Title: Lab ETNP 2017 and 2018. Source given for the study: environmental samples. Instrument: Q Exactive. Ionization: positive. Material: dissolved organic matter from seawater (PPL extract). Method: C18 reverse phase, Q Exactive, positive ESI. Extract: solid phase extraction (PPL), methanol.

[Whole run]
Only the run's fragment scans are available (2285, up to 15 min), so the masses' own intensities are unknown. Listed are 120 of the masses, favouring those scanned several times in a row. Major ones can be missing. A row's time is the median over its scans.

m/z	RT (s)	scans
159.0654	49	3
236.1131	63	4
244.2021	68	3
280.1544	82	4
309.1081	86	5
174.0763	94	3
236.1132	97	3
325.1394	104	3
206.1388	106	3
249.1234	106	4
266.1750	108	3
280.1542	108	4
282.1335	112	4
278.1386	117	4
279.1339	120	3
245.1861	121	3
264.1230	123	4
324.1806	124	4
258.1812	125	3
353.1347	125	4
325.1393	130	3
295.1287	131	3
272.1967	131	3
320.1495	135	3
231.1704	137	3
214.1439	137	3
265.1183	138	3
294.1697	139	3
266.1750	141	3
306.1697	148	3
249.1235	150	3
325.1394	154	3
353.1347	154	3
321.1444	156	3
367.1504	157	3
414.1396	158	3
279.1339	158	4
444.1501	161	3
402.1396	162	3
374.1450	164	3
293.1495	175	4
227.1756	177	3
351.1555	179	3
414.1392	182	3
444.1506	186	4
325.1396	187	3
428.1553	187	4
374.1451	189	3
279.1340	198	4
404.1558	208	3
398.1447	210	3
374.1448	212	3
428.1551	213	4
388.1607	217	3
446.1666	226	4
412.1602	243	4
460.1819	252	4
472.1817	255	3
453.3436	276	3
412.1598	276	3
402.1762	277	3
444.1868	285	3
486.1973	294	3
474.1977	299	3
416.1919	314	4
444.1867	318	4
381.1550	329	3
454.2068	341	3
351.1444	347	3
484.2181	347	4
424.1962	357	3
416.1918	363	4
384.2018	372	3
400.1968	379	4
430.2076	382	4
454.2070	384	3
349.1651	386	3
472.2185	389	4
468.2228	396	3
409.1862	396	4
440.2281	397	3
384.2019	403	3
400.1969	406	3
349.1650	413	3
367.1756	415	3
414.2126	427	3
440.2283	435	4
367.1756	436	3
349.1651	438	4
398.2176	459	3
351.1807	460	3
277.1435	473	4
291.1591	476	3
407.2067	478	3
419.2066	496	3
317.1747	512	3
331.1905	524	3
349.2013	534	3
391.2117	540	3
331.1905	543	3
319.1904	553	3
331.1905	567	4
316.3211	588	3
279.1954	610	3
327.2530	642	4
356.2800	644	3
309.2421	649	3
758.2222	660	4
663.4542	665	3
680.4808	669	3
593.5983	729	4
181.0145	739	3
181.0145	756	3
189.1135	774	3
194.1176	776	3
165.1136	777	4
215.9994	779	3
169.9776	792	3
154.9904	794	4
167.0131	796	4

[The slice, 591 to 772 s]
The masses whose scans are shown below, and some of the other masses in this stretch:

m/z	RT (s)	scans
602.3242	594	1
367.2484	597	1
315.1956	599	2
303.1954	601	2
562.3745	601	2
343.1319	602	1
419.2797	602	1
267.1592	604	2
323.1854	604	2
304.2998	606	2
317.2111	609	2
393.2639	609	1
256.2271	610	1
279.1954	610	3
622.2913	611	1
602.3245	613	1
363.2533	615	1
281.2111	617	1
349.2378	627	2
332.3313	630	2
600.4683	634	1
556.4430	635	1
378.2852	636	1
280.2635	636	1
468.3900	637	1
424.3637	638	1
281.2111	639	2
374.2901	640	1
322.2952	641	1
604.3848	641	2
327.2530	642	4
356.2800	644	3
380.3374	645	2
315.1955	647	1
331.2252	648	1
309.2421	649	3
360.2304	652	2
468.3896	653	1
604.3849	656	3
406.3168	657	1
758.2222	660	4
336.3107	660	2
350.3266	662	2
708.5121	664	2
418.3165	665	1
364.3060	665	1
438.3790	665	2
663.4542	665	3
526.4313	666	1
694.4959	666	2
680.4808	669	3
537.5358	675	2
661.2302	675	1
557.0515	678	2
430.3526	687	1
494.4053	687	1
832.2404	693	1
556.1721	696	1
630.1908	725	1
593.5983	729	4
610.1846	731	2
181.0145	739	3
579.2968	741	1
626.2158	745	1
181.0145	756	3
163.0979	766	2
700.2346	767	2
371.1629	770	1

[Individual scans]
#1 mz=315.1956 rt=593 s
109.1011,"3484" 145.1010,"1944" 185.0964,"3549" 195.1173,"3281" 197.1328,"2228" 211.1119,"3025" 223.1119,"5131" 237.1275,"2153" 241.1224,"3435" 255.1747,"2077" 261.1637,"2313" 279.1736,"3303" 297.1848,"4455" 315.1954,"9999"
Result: Ion formula C20H27O3+; adduct and structure open.
Annotated peaks:
109.1011: C8H13+
145.1010: C11H13+
185.0964: C13H13O+
195.1173: C15H15+
197.1328: C15H17+
211.1119: C15H15O+
237.1275: C17H17O+
241.1224: C16H17O2+ (C4H10O lost)
255.1747: C18H23O+ (C2H4O2 lost)
261.1637: C20H21+ (3 H2O lost)
279.1736: C20H23O+ (2 H2O lost)
297.1848: C20H25O2+ (H2O lost)
315.1954: C20H27O3+ (precursor)

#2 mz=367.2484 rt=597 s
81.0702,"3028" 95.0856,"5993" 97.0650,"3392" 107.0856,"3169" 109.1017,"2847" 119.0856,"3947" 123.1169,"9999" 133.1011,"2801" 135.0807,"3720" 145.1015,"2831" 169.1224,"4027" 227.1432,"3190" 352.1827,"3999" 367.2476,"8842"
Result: Ion C21H35O5+, likely [M+H]+ of C21H34O5; structure open.
Annotated peaks:
81.0702: C6H9+
95.0856: C7H11+
97.0650: C6H9O+
107.0856: C8H11+
109.1017: C8H13+
119.0856: C9H11+
123.1169: C9H15+
133.1011: C10H13+
135.0807: C9H11O+
145.1015: C11H13+
169.1224: C10H17O2+
367.2476: C21H35O5+ (precursor)

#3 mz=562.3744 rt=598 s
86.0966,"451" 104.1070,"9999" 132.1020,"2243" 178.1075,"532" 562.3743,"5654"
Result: Tentatively LDGCC 22:6, CCC=CCC=CCC=CCC=CCC=CCC=CCCC(=O)OCC(O)COC(OCC[N+](C)(C)C)C(=O)[O-] or a related isomer (C32H51NO7, [M+H]+).
Annotated peaks:
86.0966: C5H12N+
104.1070: C5H14NO+
132.1020: C6H14NO2+
178.1075: C7H16NO4+
562.3743: C32H52NO7+ (precursor)

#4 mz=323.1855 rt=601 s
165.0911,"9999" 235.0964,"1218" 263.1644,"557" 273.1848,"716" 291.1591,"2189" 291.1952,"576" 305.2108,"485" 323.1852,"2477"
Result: Ion C18H27O5+, likely [M+H]+ of C18H26O5; structure open.
Annotated peaks:
165.0911: C10H13O2+
235.0964: C13H15O4+ (C5H12O lost)
263.1644: C16H23O3+ (C2H4O2 lost)
291.1591: C17H23O4+ (CH4O lost)
323.1852: C18H27O5+ (precursor)

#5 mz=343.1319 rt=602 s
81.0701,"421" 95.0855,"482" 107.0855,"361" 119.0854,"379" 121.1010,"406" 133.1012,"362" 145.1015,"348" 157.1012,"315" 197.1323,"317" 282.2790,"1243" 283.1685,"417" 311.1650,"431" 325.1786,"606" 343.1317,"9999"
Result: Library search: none. Formula: undetermined. Small ions: 157.1012 C12H13+, 145.1015 C11H13+, 133.1012 C10H13+, 121.1010 C9H13+, 119.0854 C9H11+, 107.0855 C8H11+, 95.0855 C7H11+, 81.0701 C6H9+.

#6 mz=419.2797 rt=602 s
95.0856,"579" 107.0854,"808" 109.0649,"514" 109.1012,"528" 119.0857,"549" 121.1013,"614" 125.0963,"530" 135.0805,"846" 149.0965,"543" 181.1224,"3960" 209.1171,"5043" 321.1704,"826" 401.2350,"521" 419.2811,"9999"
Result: Likely smenopyrone, CCc1oc(C(C)C(O)C(C)C2=C(C)C(=O)C(C)C(C(C)CC)O2)c(C)c(=O)c1C or a close isomer (C25H38O5, [M+H]+). Likely class: Prenol lipids.
Candidates for C25H38O5 [M+H]+, with the chance of each:
smenopyrone, CCc1oc(C(C)C(O)C(C)C2=C(C)C(=O)C(C)C(C(C)CC)O2)c(C)c(=O)c1C: 0.38
something else: 0.62
Annotated peaks:
95.0856: C7H11+
107.0854: C8H11+
109.0649: C7H9O+
109.1012: C8H13+
119.0857: C9H11+
121.1013: C9H13+
125.0963: C8H13O+
135.0805: C9H11O+
149.0965: C10H13O+
181.1224: C11H17O2+
209.1171: C12H17O3+
321.1704: C18H25O5+ (C7H14 lost)
419.2811: C25H39O5+ (precursor)

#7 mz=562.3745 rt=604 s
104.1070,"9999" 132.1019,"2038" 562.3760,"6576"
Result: Tentatively LDGCC 22:6, CCC=CCC=CCC=CCC=CCC=CCC=CCCC(=O)OCC(O)COC(OCC[N+](C)(C)C)C(=O)[O-] or a related isomer (C32H51NO7, [M+H]+).
Annotated peaks:
104.1070: C5H14NO+
132.1019: C6H14NO2+
562.3760: C32H52NO7+ (precursor)

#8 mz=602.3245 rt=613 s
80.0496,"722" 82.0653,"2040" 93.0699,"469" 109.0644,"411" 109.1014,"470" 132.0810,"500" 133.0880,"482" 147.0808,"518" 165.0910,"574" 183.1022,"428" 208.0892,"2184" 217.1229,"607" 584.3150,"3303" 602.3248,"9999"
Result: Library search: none. Formula candidates: C33H49NO7P+ 0.66; C40H44NO4+ 0.26. If right, neutral C33H48NO7P, [M+H]+. Under C33H49NO7P+: assigned product ions: 584.3150 C33H47NO6P+, 217.1229 C14H17O2+, 183.1022 C10H15O3+, 165.0910 C10H13O2+, 147.0808 C10H11O+, 132.0810 C9H10N+, 109.1014 C8H13+, 109.0644 C7H9O+, 93.0699 C7H9+, 82.0653 C5H8N+, 80.0496 C5H6N+. Mass differences fit H2O to 584.3150.

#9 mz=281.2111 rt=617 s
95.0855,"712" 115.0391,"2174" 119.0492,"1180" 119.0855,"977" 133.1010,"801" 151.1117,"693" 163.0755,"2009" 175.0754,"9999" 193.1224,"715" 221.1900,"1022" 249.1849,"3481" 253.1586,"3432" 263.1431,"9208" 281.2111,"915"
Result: Ion formula probably C17H29O3+. Much of the strong signal is not assigned to this ion.

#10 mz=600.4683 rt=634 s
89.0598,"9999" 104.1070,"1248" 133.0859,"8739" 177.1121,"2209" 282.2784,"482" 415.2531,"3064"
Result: Likely Polidocanol, CCCCCCCCCCCCOCCOCCOCCOCCOCCOCCOCCOCCOCCO or a close isomer (C30H62O10, [M+NH4]+). Likely class: Organooxygen compounds.
Annotated peaks:
89.0598: C4H9O2+
133.0859: C6H13O3+
177.1121: C8H17O4+
282.2784: C18H36NO+
415.2531: C18H39O10+

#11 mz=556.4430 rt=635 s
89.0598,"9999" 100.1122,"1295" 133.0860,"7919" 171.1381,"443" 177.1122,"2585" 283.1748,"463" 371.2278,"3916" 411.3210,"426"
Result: Likely Octaethylene glycol monododecyl ether, CCCCCCCCCCCCOCCOCCOCCOCCOCCOCCOCCOCCO or a close isomer (C28H58O9, [M+NH4]+). Likely class: Organooxygen compounds.
Annotated peaks:
89.0598: C4H9O2+
133.0860: C6H13O3+
171.1381: C10H19O2+
177.1122: C8H17O4+
283.1748: C12H27O7+
371.2278: C16H35O9+

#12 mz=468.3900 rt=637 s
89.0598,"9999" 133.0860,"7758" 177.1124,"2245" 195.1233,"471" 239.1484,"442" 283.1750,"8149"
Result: Ion C24H54NO7+, likely [M+NH4]+ of C24H50O7; structure open.
Candidates for C24H50O7 [M+NH4]+, with the chance of each:
Hexaethylene glycol monododecyl ether, CCCCCCCCCCCCOCCOCCOCCOCCOCCOCCO: 0.38
CCCCCCCCCCC(C)OCCOCCOCCOCCOCCOCCO (in silico): 0.05
something else: 0.57
Annotated peaks:
195.1233: C8H19O5+
239.1484: C10H23O6+
283.1750: C12H27O7+

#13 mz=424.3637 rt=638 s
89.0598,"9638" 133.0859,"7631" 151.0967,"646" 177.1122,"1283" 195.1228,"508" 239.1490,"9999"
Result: Likely Laureth-5, CCCCCCCCCCCCOCCOCCOCCOCCOCCO or a close isomer (C22H46O6, [M+NH4]+).
Candidates for C22H46O6 [M+NH4]+, with the chance of each:
Laureth-5, CCCCCCCCCCCCOCCOCCOCCOCCOCCO: 0.49
CCCCCCCCCCC(C)OCCOCCOCCOCCOCCO: 0.17
CCCCCCCCCC(CC)OCCOCCOCCOCCOCCO: 0.09
CCCCCCCC(CCCC)OCCOCCOCCOCCOCCO: 0.04
something else: 0.21
Annotated peaks:
151.0967: C6H15O4+
195.1228: C8H19O5+
239.1490: C10H23O6+

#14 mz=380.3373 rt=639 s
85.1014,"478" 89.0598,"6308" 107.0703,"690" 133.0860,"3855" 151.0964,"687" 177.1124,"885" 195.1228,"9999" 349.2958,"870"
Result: Tentatively 3,6,9,12-Tetraoxatetracosan-1-ol, CCCCCCCCCCCCOCCOCCOCCOCCO or a related isomer (C20H42O5, [M+NH4]+). Likely class: Organooxygen compounds.
Annotated peaks:
85.1014: C6H13+
107.0703: C4H11O3+
151.0964: C6H15O4+
195.1228: C8H19O5+
349.2958: C19H41O5+ (CH5N lost)

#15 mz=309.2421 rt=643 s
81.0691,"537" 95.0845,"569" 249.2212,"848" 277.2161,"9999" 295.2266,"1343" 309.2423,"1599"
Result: A weak lead: FA 18:3;O methyl ester, C19H32O3, [M+H]+.
Annotated peaks:
81.0691: C6H9+
249.2212: C17H29O+ (C2H4O2 lost)
277.2161: C18H29O2+ (CH4O lost)
295.2266: C18H31O3+ (CH2 lost)
309.2423: C19H33O3+ (precursor)

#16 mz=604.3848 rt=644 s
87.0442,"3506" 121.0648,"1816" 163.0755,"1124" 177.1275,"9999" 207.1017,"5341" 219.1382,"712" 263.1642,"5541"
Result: [M+NH4]+ of C34H50O8, probably Cc1cc(CCC(=O)OCCOCCOCCOC(=O)CCc2cc(C)c(O)c(C(C)(C)C)c2)cc(C(C)(C)C)c1O. Likely class: Benzene and substituted derivatives.
Candidates for C34H50O8 [M+NH4]+, with the chance of each:
Cc1cc(CCC(=O)OCCOCCOCCOC(=O)CCc2cc(C)c(O)c(C(C)(C)C)c2)cc(C(C)(C)C)c1O: 0.85
something else: 0.15
Annotated peaks:
87.0442: C4H7O2+
121.0648: C8H9O+
163.0755: C10H11O2+
177.1275: C12H17O+
207.1017: C12H15O3+
219.1382: C14H19O2+
263.1642: C16H23O3+

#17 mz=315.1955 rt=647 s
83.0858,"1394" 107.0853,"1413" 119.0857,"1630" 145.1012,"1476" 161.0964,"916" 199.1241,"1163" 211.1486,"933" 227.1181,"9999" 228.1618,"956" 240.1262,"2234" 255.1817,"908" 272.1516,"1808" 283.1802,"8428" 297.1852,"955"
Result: Ion formula C20H27O3+; adduct and structure open.

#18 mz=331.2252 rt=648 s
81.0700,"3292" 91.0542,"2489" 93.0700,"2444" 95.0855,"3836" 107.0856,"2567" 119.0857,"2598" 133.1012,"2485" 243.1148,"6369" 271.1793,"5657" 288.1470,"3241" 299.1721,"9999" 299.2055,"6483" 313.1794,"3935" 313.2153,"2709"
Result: Comes out with scan 15, and together they fit one molecule, C19H32O3, as [M+H]+ there and [M+Na]+ here. Going by this scan only: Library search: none. Formula: undetermined. Mass differences fit H2O to 313.2153. Small ions: 133.1012 C10H13+, 119.0857 C9H11+, 107.0856 C8H11+, 95.0855 C7H11+, 93.0700 C7H9+, 91.0542 C7H7+, 81.0700 C6H9+.

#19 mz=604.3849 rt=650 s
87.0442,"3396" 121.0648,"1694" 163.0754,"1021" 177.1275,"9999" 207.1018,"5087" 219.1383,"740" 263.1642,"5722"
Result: [M+NH4]+ of C34H50O8, probably Cc1cc(CCC(=O)OCCOCCOCCOC(=O)CCc2cc(C)c(O)c(C(C)(C)C)c2)cc(C(C)(C)C)c1O.
Candidates for C34H50O8 [M+NH4]+, with the chance of each:
Cc1cc(CCC(=O)OCCOCCOCCOC(=O)CCc2cc(C)c(O)c(C(C)(C)C)c2)cc(C(C)(C)C)c1O: 0.85
something else: 0.15
Annotated peaks:
87.0442: C4H7O2+
121.0648: C8H9O+
163.0754: C10H11O2+
177.1275: C12H17O+
207.1018: C12H15O3+
219.1383: C14H19O2+
263.1642: C16H23O3+

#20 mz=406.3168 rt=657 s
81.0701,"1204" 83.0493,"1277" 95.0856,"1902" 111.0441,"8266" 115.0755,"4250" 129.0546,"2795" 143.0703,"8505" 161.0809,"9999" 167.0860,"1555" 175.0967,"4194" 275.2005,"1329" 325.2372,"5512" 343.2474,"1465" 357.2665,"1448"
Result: Ion C21H44NO6+, likely [M+NH4]+ of C21H40O6; structure open.
Annotated peaks:
81.0701: C6H9+
83.0493: C5H7O+
95.0856: C7H11+
111.0441: C6H7O2+
115.0755: C6H11O2+
129.0546: C6H9O3+
143.0703: C7H11O3+
161.0809: C7H13O4+
167.0860: C13H11+
175.0967: C8H15O4+
275.2005: C18H27O2+
325.2372: C19H33O4+
343.2474: C19H35O5+

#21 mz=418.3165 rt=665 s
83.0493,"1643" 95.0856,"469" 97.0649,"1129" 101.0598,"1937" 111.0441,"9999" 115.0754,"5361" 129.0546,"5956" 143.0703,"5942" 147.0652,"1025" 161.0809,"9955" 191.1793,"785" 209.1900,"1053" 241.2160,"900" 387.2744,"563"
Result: Ion C22H44NO6+, likely [M+NH4]+ of C22H40O6; structure open.
Annotated peaks:
83.0493: C5H7O+
95.0856: C7H11+
97.0649: C6H9O+
101.0598: C5H9O2+
111.0441: C6H7O2+
115.0754: C6H11O2+
129.0546: C6H9O3+
143.0703: C7H11O3+
147.0652: C6H11O4+
161.0809: C7H13O4+
191.1793: C14H23+
209.1900: C14H25O+
241.2160: C15H29O2+
387.2744: C21H39O6+ (CH5N lost)

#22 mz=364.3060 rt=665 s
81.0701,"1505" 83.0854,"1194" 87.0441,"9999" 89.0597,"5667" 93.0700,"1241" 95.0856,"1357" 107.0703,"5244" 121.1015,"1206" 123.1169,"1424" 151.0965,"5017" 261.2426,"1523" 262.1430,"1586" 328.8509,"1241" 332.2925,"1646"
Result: Ion C19H42NO5+, likely [M+NH4]+ of C19H38O5; structure open.
Candidates for C19H38O5 [M+NH4]+, with the chance of each:
4-[2-(2-undecoxyethoxy)ethoxy]butanoic acid, CCCCCCCCCCCOCCOCCOCCCC(=O)O: 0.28
something else: 0.72
Annotated peaks:
81.0701: C6H9+
83.0854: C6H11+
87.0441: C4H7O2+
93.0700: C7H9+
95.0856: C7H11+
107.0703: C4H11O3+
121.1015: C9H13+
123.1169: C9H15+
151.0965: C6H15O4+
261.2426: C15H33O3+

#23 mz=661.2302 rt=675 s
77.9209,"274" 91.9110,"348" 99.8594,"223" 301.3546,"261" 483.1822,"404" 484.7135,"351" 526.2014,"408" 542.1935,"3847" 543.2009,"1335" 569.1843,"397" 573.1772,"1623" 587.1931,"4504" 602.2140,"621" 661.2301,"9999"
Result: Ion formula probably C37H33N4O8+.
Annotated peaks:
526.2014: C35H28NO4+
542.1935: C30H28N3O7+
573.1772: C33H25N4O6+ (C4H8O2 lost)
587.1931: C34H27N4O6+ (C3H6O2 lost)
602.2140: C35H30N4O6+•
661.2301: C37H33N4O8+ (precursor)

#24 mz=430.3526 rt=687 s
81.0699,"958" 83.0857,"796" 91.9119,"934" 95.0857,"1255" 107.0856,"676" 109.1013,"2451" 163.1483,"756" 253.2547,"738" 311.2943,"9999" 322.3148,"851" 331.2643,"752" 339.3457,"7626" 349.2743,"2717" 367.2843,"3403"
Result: Ion formula probably C24H48NO5+.
Annotated peaks:
81.0699: C6H9+
83.0857: C6H11+
95.0857: C7H11+
107.0856: C8H11+
109.1013: C8H13+
163.1483: C12H19+
311.2943: C20H39O2+
331.2643: C22H35O2+
349.2743: C22H37O3+
367.2843: C22H39O4+

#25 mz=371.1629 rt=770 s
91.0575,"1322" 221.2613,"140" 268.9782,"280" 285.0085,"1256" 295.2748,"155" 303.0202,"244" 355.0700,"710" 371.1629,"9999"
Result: Likely siloxane background ion.

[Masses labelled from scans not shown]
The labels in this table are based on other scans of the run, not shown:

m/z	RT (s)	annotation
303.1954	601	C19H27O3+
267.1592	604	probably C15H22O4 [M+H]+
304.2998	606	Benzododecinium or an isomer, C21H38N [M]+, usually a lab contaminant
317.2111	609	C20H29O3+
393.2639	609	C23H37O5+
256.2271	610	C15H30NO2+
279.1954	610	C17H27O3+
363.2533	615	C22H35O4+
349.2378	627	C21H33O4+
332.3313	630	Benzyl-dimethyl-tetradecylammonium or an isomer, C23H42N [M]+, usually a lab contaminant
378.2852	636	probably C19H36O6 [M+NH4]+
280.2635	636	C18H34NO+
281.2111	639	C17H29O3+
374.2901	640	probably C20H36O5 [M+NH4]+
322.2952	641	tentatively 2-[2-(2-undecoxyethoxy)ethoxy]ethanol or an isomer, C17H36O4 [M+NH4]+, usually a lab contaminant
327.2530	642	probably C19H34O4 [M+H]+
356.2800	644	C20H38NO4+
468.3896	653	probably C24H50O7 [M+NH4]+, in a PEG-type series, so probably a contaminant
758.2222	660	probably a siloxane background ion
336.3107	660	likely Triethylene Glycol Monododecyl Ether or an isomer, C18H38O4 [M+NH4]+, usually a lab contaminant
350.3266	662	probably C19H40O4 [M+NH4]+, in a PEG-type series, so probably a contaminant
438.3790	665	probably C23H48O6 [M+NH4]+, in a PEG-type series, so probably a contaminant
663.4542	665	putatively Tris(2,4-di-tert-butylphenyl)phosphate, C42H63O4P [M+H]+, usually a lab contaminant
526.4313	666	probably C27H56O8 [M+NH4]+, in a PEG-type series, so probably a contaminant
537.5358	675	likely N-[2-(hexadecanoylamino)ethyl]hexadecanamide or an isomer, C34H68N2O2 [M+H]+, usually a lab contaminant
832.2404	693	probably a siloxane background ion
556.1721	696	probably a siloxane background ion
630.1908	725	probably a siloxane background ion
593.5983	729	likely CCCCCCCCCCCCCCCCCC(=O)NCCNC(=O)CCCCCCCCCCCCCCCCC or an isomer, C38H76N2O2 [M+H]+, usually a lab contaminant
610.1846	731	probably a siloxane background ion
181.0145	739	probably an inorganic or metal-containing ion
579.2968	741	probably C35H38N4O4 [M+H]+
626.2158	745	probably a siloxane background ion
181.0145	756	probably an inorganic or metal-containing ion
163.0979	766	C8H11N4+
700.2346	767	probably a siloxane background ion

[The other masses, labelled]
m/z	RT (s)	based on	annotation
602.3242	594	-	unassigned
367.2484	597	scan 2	probably C21H34O5 [M+H]+
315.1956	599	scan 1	C20H27O3+
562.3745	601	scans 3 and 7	tentatively LDGCC 22:6 or an isomer, C32H51NO7 [M+H]+
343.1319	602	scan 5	unassigned
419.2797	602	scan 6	likely smenopyrone or an isomer, C25H38O5 [M+H]+
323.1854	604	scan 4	probably C18H26O5 [M+H]+
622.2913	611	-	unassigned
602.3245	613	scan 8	unassigned
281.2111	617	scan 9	tentatively C17H29O3+ (the spectrum may be mixed)
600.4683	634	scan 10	likely Polidocanol or an isomer, C30H62O10 [M+NH4]+, usually a lab contaminant
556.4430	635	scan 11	likely Octaethylene glycol monododecyl ether or an isomer, C28H58O9 [M+NH4]+, usually a lab contaminant
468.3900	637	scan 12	probably C24H50O7 [M+NH4]+, in a PEG-type series, so probably a contaminant
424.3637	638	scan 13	likely Laureth-5 or an isomer, C22H46O6 [M+NH4]+, usually a lab contaminant
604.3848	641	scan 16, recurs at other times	likely Cc1cc(CCC(=O)OCCOCCOCCOC(=O)CCc2cc(C)c(O)c(C(C)(C)C)c2)cc(C(C)(C)C)c1O, C34H50O8 [M+NH4]+, usually a lab contaminant (perhaps background, or a peak's tail)
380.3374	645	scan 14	tentatively 3,6,9,12-Tetraoxatetracosan-1-ol or an isomer, C20H42O5 [M+NH4]+, usually a lab contaminant
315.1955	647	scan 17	probably C20H27O3+
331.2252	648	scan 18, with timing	probably [M+Na]+ of the molecule that gives 309.2421 (tentatively FA 18:3;O methyl ester)
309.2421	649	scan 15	tentatively FA 18:3;O methyl ester, C19H32O3 [M+H]+
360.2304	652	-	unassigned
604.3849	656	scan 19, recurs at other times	likely Cc1cc(CCC(=O)OCCOCCOCCOC(=O)CCc2cc(C)c(O)c(C(C)(C)C)c2)cc(C(C)(C)C)c1O, C34H50O8 [M+NH4]+, usually a lab contaminant (perhaps background, or a peak's tail)
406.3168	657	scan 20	probably C21H40O6 [M+NH4]+
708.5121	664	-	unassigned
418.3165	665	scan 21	probably C22H40O6 [M+NH4]+
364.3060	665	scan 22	probably C19H38O5 [M+NH4]+
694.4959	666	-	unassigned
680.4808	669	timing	probably [M+NH4]+ of the molecule that gives 663.4542 (putatively Tris(2,4-di-tert-butylphenyl)phosphate), usually a lab contaminant
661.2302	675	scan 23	tentatively C37H33N4O8+
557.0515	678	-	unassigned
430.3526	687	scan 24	tentatively C24H48NO5+
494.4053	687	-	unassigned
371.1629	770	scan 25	probably a siloxane background ion

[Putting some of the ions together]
- At 649 s, 2 masses probably come from one molecule, tentatively FA 18:3;O methyl ester (C19H32O3): 309.2421 [M+H]+ and 331.2252 [M+Na]+.
- At 665 s, 2 masses probably come from one molecule, putatively Tris(2,4-di-tert-butylphenyl)phosphate (C42H63O4P), usually a lab contaminant: 663.4542 [M+H]+ and 680.4808 [M+NH4]+.